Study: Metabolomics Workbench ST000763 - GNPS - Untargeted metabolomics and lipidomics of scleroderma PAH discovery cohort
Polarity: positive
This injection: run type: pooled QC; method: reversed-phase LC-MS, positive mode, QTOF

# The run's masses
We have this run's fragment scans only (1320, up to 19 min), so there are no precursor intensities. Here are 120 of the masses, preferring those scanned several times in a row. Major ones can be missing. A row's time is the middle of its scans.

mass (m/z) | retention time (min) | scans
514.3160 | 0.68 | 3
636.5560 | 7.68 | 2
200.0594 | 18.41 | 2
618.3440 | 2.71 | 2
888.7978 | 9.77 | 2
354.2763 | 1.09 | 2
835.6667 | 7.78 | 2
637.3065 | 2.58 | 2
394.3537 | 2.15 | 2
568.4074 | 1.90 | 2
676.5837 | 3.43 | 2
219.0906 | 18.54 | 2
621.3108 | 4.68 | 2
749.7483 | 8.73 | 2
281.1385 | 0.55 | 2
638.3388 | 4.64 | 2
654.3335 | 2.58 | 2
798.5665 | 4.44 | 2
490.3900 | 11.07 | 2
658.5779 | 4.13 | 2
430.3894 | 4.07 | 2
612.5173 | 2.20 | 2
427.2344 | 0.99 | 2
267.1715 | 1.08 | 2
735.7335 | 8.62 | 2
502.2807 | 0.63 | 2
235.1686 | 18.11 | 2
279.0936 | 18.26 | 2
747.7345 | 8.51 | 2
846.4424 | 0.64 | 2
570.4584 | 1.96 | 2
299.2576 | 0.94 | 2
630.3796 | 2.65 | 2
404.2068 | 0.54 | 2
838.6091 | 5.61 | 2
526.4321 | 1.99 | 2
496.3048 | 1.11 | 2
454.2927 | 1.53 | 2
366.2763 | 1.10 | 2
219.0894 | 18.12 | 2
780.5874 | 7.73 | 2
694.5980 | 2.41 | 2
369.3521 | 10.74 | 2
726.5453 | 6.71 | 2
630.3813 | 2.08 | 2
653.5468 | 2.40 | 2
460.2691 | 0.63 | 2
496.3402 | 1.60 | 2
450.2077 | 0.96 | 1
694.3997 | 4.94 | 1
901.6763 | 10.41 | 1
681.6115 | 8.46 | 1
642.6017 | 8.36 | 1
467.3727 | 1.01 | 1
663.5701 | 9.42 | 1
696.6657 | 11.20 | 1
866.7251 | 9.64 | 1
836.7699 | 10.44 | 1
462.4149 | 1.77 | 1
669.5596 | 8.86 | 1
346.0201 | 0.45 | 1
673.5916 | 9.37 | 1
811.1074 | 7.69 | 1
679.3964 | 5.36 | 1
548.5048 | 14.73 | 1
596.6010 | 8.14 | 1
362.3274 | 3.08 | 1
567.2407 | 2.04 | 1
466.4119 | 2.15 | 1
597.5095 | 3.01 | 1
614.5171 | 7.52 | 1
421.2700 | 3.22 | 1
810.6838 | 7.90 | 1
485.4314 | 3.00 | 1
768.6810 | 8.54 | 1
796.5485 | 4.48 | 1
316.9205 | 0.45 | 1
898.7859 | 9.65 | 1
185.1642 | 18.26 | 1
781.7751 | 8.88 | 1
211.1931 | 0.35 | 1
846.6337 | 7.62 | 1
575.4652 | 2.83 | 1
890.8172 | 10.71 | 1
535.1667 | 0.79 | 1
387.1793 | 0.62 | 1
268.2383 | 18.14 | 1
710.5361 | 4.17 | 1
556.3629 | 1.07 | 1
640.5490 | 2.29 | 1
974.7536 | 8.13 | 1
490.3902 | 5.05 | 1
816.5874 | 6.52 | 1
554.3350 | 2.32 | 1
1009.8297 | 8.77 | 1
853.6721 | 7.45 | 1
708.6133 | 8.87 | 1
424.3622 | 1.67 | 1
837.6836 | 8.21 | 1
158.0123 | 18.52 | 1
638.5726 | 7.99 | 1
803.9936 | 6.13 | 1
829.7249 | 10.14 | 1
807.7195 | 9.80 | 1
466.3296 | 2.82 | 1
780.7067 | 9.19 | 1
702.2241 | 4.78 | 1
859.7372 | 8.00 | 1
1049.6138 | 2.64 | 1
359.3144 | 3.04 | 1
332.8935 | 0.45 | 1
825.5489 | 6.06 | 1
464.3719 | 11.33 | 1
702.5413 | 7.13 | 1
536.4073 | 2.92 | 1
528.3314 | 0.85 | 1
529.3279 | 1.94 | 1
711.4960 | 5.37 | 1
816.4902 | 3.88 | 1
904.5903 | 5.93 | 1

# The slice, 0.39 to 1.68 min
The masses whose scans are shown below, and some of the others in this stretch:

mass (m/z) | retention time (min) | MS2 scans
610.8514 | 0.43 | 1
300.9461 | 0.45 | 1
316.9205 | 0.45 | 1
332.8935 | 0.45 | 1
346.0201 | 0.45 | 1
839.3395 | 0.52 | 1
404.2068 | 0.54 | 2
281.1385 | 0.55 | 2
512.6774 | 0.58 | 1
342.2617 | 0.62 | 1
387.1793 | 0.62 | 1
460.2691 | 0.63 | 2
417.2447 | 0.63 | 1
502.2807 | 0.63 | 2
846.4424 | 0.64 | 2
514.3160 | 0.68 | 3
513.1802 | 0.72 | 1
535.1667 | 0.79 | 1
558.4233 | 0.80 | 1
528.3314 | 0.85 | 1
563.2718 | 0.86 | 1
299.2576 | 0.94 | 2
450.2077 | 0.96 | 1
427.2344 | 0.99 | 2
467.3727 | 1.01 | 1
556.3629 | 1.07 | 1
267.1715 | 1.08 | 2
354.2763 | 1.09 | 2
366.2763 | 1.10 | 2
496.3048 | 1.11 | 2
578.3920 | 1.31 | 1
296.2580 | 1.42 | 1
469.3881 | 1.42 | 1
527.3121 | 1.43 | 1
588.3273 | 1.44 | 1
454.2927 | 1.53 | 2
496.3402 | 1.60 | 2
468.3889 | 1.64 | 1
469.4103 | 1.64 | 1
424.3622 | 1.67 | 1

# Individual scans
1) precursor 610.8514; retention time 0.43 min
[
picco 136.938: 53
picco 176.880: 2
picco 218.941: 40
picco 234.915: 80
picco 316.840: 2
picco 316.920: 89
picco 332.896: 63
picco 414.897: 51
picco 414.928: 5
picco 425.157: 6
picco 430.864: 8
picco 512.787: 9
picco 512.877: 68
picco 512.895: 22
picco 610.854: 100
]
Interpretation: Reads as inorganic or metal-containing ion. Confidence 0.80.

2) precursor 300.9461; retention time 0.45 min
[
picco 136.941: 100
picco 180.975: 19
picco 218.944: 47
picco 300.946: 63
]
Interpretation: Reads as inorganic or metal-containing ion. Confidence 0.80.

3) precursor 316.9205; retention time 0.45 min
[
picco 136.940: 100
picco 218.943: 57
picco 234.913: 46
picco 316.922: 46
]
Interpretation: Probably not a sample metabolite as such: salt cluster ion, C4H9O8PNaK2+. Confidence 0.97.

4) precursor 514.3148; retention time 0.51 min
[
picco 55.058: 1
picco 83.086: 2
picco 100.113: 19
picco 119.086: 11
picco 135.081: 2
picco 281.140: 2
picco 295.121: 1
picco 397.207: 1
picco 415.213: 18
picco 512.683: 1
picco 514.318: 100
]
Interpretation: Small ions: 119.086 C9H11+, 100.113 C6H14N+, 83.086 C6H11+. Ranked ion formulas (unconfirmed): C30H44NO6+, score 0.28.

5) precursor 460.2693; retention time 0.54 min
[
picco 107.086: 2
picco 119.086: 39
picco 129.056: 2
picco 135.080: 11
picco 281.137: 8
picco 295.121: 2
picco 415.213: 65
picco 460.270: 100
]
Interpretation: Ion formula probably C26H38NO6+. Confidence 0.59.
Peak formulas, by exact mass:
m/z 119.086 C9H11+
m/z 135.080 C9H11O+
m/z 415.213 C24H31O6+
m/z 460.270 C26H38NO6+ (precursor)

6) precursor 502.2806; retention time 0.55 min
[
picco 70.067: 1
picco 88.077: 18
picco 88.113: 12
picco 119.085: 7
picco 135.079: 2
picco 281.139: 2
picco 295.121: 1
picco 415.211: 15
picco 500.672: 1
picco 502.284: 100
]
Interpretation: Ranked ion formulas (unconfirmed): C28H40NO7+, score 0.80. If C28H40NO7+: fragments: 415.211 C24H31O6+, 281.139 C15H21O5+, 119.085 C9H11+, 88.113 C5H14N+, 88.077 C4H10NO+.

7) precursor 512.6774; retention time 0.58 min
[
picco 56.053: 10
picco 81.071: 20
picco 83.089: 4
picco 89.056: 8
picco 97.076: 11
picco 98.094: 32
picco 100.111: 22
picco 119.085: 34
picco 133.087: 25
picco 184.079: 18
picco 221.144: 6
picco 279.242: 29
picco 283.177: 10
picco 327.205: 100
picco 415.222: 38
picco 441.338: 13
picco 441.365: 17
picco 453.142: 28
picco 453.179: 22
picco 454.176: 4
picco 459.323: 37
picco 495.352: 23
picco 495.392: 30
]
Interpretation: Small ions: 119.085 C9H11+, 97.076 C5H9N2+, 81.071 C6H9+.

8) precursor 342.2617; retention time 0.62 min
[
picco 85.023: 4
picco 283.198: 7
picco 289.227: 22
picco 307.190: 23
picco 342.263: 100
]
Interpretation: Ion formula probably C19H36NO4+. A better scan would help confirm this.

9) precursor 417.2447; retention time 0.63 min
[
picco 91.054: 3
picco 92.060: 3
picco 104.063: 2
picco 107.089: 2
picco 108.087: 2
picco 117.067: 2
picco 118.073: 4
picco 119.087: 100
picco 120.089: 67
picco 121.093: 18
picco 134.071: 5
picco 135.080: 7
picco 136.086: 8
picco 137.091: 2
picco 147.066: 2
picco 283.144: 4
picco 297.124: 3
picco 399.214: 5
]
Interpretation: Small ions: 136.086 C7H10N3+, 134.071 C7H8N3+, 119.087 C9H11+.

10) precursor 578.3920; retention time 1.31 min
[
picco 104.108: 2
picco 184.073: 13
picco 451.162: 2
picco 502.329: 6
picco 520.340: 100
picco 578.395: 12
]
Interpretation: Not annotated.

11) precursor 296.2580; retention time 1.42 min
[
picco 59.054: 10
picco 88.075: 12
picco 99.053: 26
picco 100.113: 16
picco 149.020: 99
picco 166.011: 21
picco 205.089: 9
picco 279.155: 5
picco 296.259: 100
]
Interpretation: Ion formula probably C18H34NO2+. A better scan would help confirm this.

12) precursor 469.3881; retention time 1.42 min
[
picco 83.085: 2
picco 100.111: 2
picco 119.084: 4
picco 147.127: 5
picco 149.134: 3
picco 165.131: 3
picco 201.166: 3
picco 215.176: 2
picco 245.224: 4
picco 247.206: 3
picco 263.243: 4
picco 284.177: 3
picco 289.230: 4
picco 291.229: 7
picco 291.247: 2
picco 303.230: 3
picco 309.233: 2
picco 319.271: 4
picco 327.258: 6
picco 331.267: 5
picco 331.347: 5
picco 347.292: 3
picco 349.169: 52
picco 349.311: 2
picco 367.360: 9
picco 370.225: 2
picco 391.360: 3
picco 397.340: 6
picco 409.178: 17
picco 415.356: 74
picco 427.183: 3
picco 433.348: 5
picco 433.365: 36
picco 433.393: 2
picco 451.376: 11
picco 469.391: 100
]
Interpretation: Ion formula probably C28H53O5+. A better scan would help confirm this.

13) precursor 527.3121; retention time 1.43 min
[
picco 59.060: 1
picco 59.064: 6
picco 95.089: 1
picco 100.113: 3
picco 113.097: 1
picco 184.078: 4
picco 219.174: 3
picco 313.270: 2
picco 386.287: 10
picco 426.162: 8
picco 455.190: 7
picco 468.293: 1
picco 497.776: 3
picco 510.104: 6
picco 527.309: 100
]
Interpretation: Small ions: 113.097 C7H13O+, 100.113 C6H14N+, 59.060 C2H7N2+.

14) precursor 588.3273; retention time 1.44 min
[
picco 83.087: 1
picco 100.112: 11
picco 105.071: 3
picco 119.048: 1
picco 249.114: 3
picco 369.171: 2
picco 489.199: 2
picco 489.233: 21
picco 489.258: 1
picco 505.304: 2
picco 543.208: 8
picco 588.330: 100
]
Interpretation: Ion formula probably C27H52NNaO9P+. Another ion of the same compound would help confirm this.

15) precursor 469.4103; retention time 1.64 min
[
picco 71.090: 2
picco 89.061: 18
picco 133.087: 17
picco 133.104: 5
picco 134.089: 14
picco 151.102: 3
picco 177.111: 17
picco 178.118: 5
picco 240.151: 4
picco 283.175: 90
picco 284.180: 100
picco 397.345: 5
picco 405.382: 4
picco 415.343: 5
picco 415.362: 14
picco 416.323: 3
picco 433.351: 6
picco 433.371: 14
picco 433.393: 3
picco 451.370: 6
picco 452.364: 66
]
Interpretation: Small ions: 133.087 C6H13O3+, 89.061 C4H9O2+.

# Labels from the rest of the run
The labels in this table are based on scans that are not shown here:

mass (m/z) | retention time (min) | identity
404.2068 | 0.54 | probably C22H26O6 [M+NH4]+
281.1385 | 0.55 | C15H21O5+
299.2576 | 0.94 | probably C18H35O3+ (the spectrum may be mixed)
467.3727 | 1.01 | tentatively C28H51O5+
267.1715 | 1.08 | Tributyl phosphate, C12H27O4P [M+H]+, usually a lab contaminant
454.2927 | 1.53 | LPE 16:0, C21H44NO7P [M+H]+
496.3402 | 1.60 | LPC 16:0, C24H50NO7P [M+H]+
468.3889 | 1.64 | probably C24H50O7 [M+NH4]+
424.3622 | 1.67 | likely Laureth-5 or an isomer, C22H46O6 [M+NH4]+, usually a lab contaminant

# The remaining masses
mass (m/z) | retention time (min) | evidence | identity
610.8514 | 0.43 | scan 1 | probably an inorganic or metal-containing ion
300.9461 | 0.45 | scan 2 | probably an inorganic or metal-containing ion
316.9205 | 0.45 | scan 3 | probably a salt cluster ion
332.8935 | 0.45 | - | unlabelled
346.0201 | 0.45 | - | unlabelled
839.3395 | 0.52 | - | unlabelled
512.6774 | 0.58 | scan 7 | unlabelled
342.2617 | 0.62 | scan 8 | tentatively C19H36NO4+
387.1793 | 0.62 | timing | probably [M+H]+ of the molecule that gives 404.2068 (C22H26O6)
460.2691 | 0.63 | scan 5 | tentatively C26H38NO6+
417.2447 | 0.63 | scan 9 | unlabelled
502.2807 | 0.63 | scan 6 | unlabelled
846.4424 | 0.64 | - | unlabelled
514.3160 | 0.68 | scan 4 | unlabelled
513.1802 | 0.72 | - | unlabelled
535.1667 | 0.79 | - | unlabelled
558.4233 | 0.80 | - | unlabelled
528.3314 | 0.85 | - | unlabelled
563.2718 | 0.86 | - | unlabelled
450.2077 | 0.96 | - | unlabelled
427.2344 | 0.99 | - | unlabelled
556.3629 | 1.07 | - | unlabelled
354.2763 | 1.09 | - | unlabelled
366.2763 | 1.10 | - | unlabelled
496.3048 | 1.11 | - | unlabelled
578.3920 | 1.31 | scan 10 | unlabelled
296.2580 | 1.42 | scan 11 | tentatively C18H34NO2+
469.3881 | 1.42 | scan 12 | tentatively C28H53O5+
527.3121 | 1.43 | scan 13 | unlabelled
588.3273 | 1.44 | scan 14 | tentatively C27H52NNaO9P+
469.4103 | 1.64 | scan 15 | unlabelled

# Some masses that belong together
- At 0.54 min, 2 masses probably come from one molecule, C22H26O6: 404.2068 [M+NH4]+ and 387.1793 [M+H]+.